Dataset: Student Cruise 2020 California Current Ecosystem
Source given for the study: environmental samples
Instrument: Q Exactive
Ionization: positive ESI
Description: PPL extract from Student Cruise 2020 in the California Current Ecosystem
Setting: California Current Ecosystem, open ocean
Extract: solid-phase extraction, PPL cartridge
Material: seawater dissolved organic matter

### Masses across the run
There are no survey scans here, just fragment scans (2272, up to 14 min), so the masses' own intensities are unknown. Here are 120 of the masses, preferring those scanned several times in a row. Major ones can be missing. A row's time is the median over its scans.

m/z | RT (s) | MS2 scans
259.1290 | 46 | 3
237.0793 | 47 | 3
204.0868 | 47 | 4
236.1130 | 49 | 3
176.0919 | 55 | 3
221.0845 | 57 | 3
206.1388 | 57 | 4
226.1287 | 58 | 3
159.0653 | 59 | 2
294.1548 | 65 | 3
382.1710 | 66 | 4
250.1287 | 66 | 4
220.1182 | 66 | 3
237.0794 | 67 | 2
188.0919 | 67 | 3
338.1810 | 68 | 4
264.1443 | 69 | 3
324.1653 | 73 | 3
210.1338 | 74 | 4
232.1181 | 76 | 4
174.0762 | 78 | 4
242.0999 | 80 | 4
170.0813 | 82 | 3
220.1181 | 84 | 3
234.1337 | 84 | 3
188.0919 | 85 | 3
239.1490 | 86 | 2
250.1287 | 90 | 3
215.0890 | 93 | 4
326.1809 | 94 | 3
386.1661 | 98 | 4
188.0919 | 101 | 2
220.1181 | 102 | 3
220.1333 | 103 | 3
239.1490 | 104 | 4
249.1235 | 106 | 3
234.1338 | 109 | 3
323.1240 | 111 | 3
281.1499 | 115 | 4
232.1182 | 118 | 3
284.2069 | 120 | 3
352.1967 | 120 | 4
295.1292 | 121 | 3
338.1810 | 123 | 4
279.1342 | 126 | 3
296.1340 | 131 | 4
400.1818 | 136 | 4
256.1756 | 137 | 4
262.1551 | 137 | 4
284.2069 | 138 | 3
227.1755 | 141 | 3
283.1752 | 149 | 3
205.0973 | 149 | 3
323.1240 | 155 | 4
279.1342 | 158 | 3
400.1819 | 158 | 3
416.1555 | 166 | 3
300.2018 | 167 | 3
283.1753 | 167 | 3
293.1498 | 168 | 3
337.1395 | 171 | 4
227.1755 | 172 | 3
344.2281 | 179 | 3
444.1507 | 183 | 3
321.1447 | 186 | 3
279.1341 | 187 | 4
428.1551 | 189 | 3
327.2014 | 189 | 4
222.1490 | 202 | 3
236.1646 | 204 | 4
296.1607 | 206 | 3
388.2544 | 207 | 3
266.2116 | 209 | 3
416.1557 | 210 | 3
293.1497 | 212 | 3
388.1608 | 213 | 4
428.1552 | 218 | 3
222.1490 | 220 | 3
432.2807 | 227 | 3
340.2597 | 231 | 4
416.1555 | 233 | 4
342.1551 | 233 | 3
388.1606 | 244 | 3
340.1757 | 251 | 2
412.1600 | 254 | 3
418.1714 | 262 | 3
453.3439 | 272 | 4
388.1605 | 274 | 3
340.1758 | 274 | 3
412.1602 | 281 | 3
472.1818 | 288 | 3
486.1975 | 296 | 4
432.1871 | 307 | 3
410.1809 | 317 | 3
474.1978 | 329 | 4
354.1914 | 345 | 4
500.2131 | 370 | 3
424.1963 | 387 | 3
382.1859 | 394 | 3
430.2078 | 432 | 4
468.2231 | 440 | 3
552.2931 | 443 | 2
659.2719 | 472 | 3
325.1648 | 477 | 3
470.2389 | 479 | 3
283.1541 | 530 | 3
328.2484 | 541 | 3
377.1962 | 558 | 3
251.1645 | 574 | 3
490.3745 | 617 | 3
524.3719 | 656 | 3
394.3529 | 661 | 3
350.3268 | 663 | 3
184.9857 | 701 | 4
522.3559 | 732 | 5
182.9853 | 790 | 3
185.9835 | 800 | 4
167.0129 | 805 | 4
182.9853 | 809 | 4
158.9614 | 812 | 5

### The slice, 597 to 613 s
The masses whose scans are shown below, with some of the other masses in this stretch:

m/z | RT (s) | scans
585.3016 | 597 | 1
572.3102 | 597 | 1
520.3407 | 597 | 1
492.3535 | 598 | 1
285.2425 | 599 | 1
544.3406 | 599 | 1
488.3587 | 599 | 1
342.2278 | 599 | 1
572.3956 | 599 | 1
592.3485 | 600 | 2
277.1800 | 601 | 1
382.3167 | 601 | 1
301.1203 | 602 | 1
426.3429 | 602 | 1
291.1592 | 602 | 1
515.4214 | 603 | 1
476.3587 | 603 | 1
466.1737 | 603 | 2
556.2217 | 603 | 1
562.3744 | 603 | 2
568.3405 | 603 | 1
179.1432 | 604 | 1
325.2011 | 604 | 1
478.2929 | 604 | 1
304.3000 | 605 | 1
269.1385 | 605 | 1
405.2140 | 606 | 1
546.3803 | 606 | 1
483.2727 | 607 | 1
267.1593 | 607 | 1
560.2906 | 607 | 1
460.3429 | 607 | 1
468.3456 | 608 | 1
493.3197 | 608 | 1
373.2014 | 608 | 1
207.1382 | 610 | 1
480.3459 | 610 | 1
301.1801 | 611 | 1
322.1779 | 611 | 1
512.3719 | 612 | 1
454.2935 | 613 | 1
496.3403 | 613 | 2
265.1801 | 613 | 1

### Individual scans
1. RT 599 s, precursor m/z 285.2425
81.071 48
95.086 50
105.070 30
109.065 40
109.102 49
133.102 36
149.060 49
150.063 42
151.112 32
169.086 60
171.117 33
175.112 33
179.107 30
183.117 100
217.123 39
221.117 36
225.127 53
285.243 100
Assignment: Composition C17H33O3+; not identified further. A better scan would help confirm this.

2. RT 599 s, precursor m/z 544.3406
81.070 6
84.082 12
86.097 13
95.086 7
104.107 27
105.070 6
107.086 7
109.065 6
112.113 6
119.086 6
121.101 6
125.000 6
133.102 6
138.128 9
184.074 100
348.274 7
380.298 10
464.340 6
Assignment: Fragments are those of a lysophosphatidylcholine. Mass fits LPC 20:4, C28H50NO7P, as [M+H]+.
Annotated peaks: m/z 184.074 C5H15NO4P+; m/z 138.128 C9H16N+; m/z 133.102 C10H13+; m/z 125.000 C2H6O4P+; m/z 121.101 C9H13+; m/z 119.086 C9H11+; m/z 112.113 C7H14N+; m/z 109.065 C7H9O+; m/z 107.086 C8H11+; m/z 105.070 C8H9+; m/z 104.107 C5H14NO+; m/z 95.086 C7H11+; m/z 86.097 C5H12N+; m/z 84.082 C5H10N+; m/z 81.070 C6H9+

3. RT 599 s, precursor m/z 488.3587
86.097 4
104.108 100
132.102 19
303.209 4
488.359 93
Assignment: [M+H]+ of C26H49NO7; probably CCCCCCC=CCCCCCCCC(=O)OCC(O)COC(OCC[N+](C)(C)C)C(=O)[O-] or a near isomer. Estimated probability 0.73.
Annotated peaks: m/z 488.359 C26H50NO7+ (precursor); m/z 132.102 C6H14NO2+; m/z 104.108 C5H14NO+; m/z 86.097 C5H12N+

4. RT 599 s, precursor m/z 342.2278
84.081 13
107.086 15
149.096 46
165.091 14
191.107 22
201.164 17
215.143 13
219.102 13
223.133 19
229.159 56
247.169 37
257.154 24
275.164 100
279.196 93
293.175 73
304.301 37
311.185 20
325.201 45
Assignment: Likely formula C18H28O5 ([M+NH4]+, ion C18H32NO5+). Estimated probability 0.98.
Annotated peaks: m/z 325.201 C18H29O5+ (loss of NH3); m/z 279.196 C17H27O3+ (loss of CH5NO2); m/z 247.169 C16H23O2+; m/z 229.159 C16H21O+; m/z 215.143 C15H19O+; m/z 201.164 C15H21+; m/z 165.091 C10H13O2+; m/z 149.096 C10H13O+; m/z 107.086 C8H11+

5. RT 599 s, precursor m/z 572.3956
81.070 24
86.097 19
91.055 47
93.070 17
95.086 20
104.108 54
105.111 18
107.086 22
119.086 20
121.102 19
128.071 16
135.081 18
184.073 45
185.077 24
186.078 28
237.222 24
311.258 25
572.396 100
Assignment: By mass alone: 135.081 C9H11O+, 128.071 C6H10NO2+, 121.102 C9H13+, 119.086 C9H11+, 107.086 C8H11+, 104.108 C5H14NO+, 95.086 C7H11+, 93.070 C7H9+, 91.055 C7H7+, 86.097 C5H12N+, 81.070 C6H9+. Commonly read as 104.108 (choline), 91.055 (benzyl or tropylium), though other structures fit.

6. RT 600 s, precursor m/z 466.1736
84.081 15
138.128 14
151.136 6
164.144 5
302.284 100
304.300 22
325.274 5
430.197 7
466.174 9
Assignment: By mass alone: 138.128 C9H16N+, 84.081 C5H10N+. Commonly read as 84.081 (lysine or pipecolate immonium), though other structures fit.

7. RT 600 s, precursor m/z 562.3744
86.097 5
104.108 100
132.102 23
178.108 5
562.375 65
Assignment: [M+H]+ of C32H51NO7; a weak lead is LDGCC 22:6, CCC=CCC=CCC=CCC=CCC=CCC=CCCC(=O)OCC(O)COC(OCC[N+](C)(C)C)C(=O)[O-] or something close to it. Estimated probability 0.67. Likely class: Glycerolipids.
Annotated peaks: m/z 562.375 C32H52NO7+ (precursor); m/z 178.108 C7H16NO4+; m/z 132.102 C6H14NO2+; m/z 104.108 C5H14NO+; m/z 86.097 C5H12N+

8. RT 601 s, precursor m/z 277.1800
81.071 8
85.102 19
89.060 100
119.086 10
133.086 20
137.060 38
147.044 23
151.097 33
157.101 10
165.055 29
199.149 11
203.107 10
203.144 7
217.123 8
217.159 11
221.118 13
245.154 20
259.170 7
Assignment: Likely formula C17H24O3 ([M+H]+, ion C17H25O3+). Estimated probability 0.94.
Ranked candidates for C17H24O3 [M+H]+: 3,5-Di-tert-butyl-4-hydroxycinnamic acid, (E)-, CC(C)(C)c1cc(C=CC(=O)O)cc(C(C)(C)C)c1O: 0.16; other: 0.84
Annotated peaks: m/z 259.170 C17H23O2+ (loss of H2O); m/z 245.154 C16H21O2+ (loss of CH4O); m/z 221.118 C13H17O3+ (loss of C4H8); m/z 217.159 C15H21O+ (loss of C2H4O2); m/z 217.123 C14H17O2+ (loss of C3H8O); m/z 203.144 C14H19O+ (loss of C3H6O2); m/z 203.107 C13H15O2+ (loss of C4H10O); m/z 199.149 C15H19+ (loss of C2H6O3); m/z 165.055 C9H9O3+; m/z 157.101 C12H13+; m/z 147.044 C9H7O2+; m/z 137.060 C8H9O2+; m/z 119.086 C9H11+; m/z 85.102 C6H13+; m/z 81.071 C6H9+

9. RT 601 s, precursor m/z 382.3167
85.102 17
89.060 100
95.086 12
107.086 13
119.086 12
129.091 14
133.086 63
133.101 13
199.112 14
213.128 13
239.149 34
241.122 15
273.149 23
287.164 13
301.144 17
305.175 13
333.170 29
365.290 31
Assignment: Likely formula C19H40O6 ([M+NH4]+, ion C19H44NO6+). Estimated probability 0.98.
Ranked candidates for C19H40O6 [M+NH4]+: 3,6,9,12,15-Pentaoxatetracosan-1-ol, CCCCCCCCCOCCOCCOCCOCCOCCO: 0.18; other: 0.82
Annotated peaks: m/z 133.101 C10H13+; m/z 133.086 C6H13O3+; m/z 129.091 C7H13O2+; m/z 119.086 C9H11+; m/z 107.086 C8H11+; m/z 95.086 C7H11+; m/z 89.060 C4H9O2+; m/z 85.102 C6H13+

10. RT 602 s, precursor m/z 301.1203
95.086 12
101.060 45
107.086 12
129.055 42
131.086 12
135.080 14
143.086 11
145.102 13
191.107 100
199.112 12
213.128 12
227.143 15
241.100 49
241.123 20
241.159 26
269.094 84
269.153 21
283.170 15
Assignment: Reads as calcium adduct ion (CaC12H23NO5+). Estimated probability 0.57.

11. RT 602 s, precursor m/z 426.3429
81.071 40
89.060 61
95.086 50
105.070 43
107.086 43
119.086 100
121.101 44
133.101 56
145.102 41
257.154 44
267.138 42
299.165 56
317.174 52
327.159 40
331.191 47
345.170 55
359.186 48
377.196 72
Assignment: Likely formula C21H44O7 ([M+NH4]+, ion C21H48NO7+). Estimated probability 0.90.
Ranked candidates for C21H44O7 [M+NH4]+: CCCCCCCCCOCCOCCOCCOCCOCCOCCO: 0.21; other: 0.79
Annotated peaks: m/z 145.102 C11H13+; m/z 133.101 C10H13+; m/z 121.101 C9H13+; m/z 119.086 C9H11+; m/z 107.086 C8H11+; m/z 105.070 C8H9+; m/z 95.086 C7H11+; m/z 89.060 C4H9O2+; m/z 81.071 C6H9+

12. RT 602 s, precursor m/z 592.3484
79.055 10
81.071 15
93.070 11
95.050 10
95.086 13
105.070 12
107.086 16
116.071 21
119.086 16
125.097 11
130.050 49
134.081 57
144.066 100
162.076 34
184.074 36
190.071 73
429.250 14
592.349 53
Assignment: Formula candidates: C32H50NO9+, score 0.84. If C32H50NO9+: assigned product ions: 429.250 C22H37O8+, 190.071 C7H12NO5+, 162.076 C6H12NO4+, 125.097 C8H13O+, 119.086 C9H11+, 107.086 C8H11+, 105.070 C8H9+, 95.086 C7H11+, 95.050 C6H7O+, 93.070 C7H9+, 81.071 C6H9+, 79.055 C6H7+.

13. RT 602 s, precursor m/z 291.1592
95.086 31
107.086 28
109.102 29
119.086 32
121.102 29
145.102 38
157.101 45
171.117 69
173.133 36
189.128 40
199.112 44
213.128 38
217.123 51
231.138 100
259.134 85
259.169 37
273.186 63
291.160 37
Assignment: Composition C17H23O4+; not identified further. Estimated probability 1.00.
Annotated peaks: m/z 291.160 C17H23O4+ (precursor); m/z 259.134 C16H19O3+ (loss of CH4O); m/z 231.138 C15H19O2+ (loss of C2H4O2); m/z 217.123 C14H17O2+ (loss of C3H6O2); m/z 213.128 C15H17O+ (loss of C2H6O3); m/z 199.112 C14H15O+ (loss of C3H8O3); m/z 189.128 C13H17O+; m/z 173.133 C13H17+; m/z 171.117 C13H15+; m/z 157.101 C12H13+; m/z 145.102 C11H13+; m/z 121.102 C9H13+; m/z 119.086 C9H11+; m/z 109.102 C8H13+; m/z 107.086 C8H11+; m/z 95.086 C7H11+

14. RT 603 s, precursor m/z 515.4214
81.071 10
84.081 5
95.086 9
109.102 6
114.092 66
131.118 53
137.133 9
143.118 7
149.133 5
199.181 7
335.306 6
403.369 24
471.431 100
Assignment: Likely formula C32H54N2O3 ([M+H]+, ion C32H55N2O3+). Estimated probability 0.94. Likely class: Prenol lipids.
Annotated peaks: m/z 471.431 C31H55N2O+ (loss of CO2); m/z 199.181 C11H23N2O+; m/z 149.133 C11H17+; m/z 143.118 C7H15N2O+; m/z 137.133 C10H17+; m/z 131.118 C6H15N2O+; m/z 114.092 C6H12NO+; m/z 109.102 C8H13+; m/z 95.086 C7H11+; m/z 84.081 C5H10N+; m/z 81.071 C6H9+

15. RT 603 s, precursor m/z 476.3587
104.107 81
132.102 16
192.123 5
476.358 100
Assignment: Likely formula C25H49NO7 ([M+H]+, ion C25H50NO7+). Estimated probability 0.72.
Ranked candidates for C25H49NO7 [M+H]+: CCCCCCCCCCCCCCC(=O)OCC(O)COC(OCC[N+](C)(C)C)C(=O)[O-]: 0.46; other: 0.54
Annotated peaks: m/z 476.358 C25H50NO7+ (precursor); m/z 192.123 C8H18NO4+; m/z 132.102 C6H14NO2+; m/z 104.107 C5H14NO+

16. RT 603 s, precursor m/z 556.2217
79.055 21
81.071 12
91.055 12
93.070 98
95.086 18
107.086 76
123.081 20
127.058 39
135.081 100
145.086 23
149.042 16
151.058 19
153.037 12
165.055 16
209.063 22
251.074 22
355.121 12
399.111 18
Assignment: By mass alone: 145.086 C7H13O3+, 135.081 C9H11O+, 123.081 C8H11O+, 107.086 C8H11+, 95.086 C7H11+, 93.070 C7H9+, 91.055 C7H7+, 81.071 C6H9+, 79.055 C6H7+.

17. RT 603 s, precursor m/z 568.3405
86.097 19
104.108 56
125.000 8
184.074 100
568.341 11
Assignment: lysophosphatidylcholine; LPC 22:6; C30H50NO7P; [M+H]+.
Annotated peaks: m/z 568.341 C30H51NO7P+ (precursor); m/z 184.074 C5H15NO4P+; m/z 125.000 C2H6O4P+; m/z 104.108 C5H14NO+; m/z 86.097 C5H12N+

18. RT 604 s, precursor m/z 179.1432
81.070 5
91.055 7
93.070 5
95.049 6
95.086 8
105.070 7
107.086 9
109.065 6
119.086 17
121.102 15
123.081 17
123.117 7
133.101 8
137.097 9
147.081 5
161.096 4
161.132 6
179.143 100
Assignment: Likely formula C12H18O ([M+H]+, ion C12H19O+). Estimated probability 0.77.
Annotated peaks: m/z 179.143 C12H19O+ (precursor); m/z 161.132 C12H17+ (loss of H2O); m/z 137.097 C9H13O+ (loss of C3H6); m/z 133.101 C10H13+ (loss of C2H6O); m/z 123.117 C9H15+ (loss of C3H4O); m/z 123.081 C8H11O+ (loss of C4H8); m/z 121.102 C9H13+ (loss of C3H6O); m/z 119.086 C9H11+ (loss of C3H8O); m/z 109.065 C7H9O+ (loss of C5H10); m/z 107.086 C8H11+ (loss of C4H8O); m/z 105.070 C8H9+ (loss of C4H10O); m/z 95.086 C7H11+ (loss of C5H8O); m/z 95.049 C6H7O+ (loss of C6H12); m/z 93.070 C7H9+ (loss of C5H10O); m/z 91.055 C7H7+ (loss of C5H12O); m/z 81.070 C6H9+ (loss of C6H10O)

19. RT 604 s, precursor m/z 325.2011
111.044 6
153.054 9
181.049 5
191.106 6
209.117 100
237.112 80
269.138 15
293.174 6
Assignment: Comes out with scan 4, and the two masses fit one molecule, C18H28O5, as [M+NH4]+ there and [M+H]+ here. That would make the ion C18H29O5+.

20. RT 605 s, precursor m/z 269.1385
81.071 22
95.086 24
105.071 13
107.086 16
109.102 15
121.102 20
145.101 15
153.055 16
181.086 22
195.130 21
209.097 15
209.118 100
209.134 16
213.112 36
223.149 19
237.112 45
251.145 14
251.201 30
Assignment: Likely formula C14H20O5 ([M+H]+, ion C14H21O5+). Estimated probability 0.81.
Annotated peaks: m/z 209.118 C12H17O3+ (loss of C2H4O2); m/z 181.086 C10H13O3+ (loss of C4H8O2); m/z 153.055 C8H9O3+; m/z 145.101 C11H13+; m/z 121.102 C9H13+; m/z 109.102 C8H13+; m/z 107.086 C8H11+; m/z 105.071 C8H9+; m/z 95.086 C7H11+; m/z 81.071 C6H9+

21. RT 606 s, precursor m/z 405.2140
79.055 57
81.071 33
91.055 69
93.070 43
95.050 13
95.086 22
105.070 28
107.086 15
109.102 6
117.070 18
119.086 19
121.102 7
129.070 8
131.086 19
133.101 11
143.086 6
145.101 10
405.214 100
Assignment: By mass alone: 145.101 C11H13+, 143.086 C11H11+, 133.101 C10H13+, 131.086 C10H11+, 129.070 C10H9+, 121.102 C9H13+, 119.086 C9H11+, 117.070 C9H9+, 109.102 C8H13+, 107.086 C8H11+, 105.070 C8H9+, 95.086 C7H11+, 95.050 C6H7O+, 93.070 C7H9+, 91.055 C7H7+, 81.071 C6H9+, 79.055 C6H7+. Commonly read as 91.055 (benzyl or tropylium), though other structures fit. Formula candidates: C26H27F2N2+, score 0.26; C20H29N4O5+, score 0.17.

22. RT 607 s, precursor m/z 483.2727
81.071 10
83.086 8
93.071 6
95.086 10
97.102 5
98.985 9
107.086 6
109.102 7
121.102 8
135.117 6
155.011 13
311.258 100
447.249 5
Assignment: Composition C22H44O9P+; not identified further.

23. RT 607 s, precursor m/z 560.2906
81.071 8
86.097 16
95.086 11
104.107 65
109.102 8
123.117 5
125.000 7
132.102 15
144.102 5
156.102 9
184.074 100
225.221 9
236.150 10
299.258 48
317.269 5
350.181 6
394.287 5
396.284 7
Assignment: By mass alone: 156.102 C8H14NO2+, 132.102 C6H14NO2+, 109.102 C8H13+, 104.107 C5H14NO+, 95.086 C7H11+, 86.097 C5H12N+, 81.071 C6H9+. Commonly read as 104.107 (choline), though other structures fit.

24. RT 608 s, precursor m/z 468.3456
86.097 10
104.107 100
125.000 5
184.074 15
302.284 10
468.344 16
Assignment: Probably LPC O-15:0, C23H50NO6P, as [M+H]+. Estimated probability 0.74.
Annotated peaks: m/z 468.344 C23H51NO6P+ (precursor); m/z 184.074 C5H15NO4P+; m/z 125.000 C2H6O4P+; m/z 104.107 C5H14NO+; m/z 86.097 C5H12N+

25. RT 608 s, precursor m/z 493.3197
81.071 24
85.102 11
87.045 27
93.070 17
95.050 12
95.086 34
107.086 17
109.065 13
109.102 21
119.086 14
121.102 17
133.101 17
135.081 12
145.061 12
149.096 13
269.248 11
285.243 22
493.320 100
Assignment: By mass alone: 145.061 C5H9N2O3+, 135.081 C9H11O+, 121.102 C9H13+, 119.086 C9H11+, 109.102 C8H13+, 109.065 C7H9O+, 107.086 C8H11+, 95.086 C7H11+, 95.050 C6H7O+, 93.070 C7H9+, 87.045 C4H7O2+, 85.102 C6H13+, 81.071 C6H9+.

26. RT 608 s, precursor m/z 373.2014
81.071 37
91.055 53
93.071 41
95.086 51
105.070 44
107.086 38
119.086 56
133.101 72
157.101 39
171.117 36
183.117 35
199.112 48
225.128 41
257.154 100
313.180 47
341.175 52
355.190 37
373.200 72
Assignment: By mass alone: 171.117 C13H15+, 133.101 C10H13+, 119.086 C9H11+, 107.086 C8H11+, 105.070 C8H9+, 95.086 C7H11+, 93.071 C7H9+, 91.055 C7H7+, 81.071 C6H9+. Commonly read as 91.055 (benzyl or tropylium), though other structures fit.

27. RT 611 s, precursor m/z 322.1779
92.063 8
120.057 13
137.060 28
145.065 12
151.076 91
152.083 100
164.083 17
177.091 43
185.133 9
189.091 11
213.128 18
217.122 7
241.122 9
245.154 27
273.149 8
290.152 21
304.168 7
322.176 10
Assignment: Precursor loses CH4O to 290.152. By mass alone: 145.065 C10H9O+. Formula candidates: C14H29NO5P+, score 0.15.

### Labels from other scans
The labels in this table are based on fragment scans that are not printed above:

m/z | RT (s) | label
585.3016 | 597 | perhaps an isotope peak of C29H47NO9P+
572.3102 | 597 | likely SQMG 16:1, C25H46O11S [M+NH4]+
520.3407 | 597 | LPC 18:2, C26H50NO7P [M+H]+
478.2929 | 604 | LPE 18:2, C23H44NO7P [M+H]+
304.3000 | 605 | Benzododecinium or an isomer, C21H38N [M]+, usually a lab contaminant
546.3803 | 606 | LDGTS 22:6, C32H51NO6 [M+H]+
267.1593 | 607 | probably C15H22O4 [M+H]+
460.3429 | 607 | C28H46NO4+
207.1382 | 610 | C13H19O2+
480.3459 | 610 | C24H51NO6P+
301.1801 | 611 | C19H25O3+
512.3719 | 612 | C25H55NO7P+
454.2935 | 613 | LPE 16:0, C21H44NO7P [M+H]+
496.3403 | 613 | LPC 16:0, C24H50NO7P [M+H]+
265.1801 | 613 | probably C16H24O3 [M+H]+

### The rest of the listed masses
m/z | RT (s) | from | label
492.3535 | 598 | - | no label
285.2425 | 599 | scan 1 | probably C17H33O3+
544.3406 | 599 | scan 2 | LPC 20:4, C28H50NO7P [M+H]+
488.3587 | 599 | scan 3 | likely CCCCCCC=CCCCCCCCC(=O)OCC(O)COC(OCC[N+](C)(C)C)C(=O)[O-] or an isomer, C26H49NO7 [M+H]+
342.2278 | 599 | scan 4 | probably C18H28O5 [M+NH4]+
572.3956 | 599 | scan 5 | no label
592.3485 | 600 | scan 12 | no label
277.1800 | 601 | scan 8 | probably C17H24O3 [M+H]+
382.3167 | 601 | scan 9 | probably C19H40O6 [M+NH4]+
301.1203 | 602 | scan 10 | probably a calcium adduct ion
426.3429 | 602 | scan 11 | probably C21H44O7 [M+NH4]+
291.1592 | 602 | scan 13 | C17H23O4+
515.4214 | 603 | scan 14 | probably C32H54N2O3 [M+H]+
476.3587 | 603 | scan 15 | probably C25H49NO7 [M+H]+
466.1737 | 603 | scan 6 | no label
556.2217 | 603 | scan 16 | no label
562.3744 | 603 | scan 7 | tentatively LDGCC 22:6 or an isomer, C32H51NO7 [M+H]+
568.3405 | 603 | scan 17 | LPC 22:6, C30H50NO7P [M+H]+
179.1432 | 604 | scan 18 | probably C12H18O [M+H]+
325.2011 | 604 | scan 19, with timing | probably [M+H]+ of the molecule that gives 342.2278 (C18H28O5)
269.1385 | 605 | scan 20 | probably C14H20O5 [M+H]+
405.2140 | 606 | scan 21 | no label
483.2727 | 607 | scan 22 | probably C22H44O9P+
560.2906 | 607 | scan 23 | no label
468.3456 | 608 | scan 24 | likely LPC O-15:0, C23H50NO6P [M+H]+
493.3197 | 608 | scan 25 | no label
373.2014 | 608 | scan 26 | no label
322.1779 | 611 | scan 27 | no label

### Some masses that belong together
- At 599 s, 2 masses probably come from one molecule, C18H28O5: 342.2278 [M+NH4]+ and 325.2011 [M+H]+.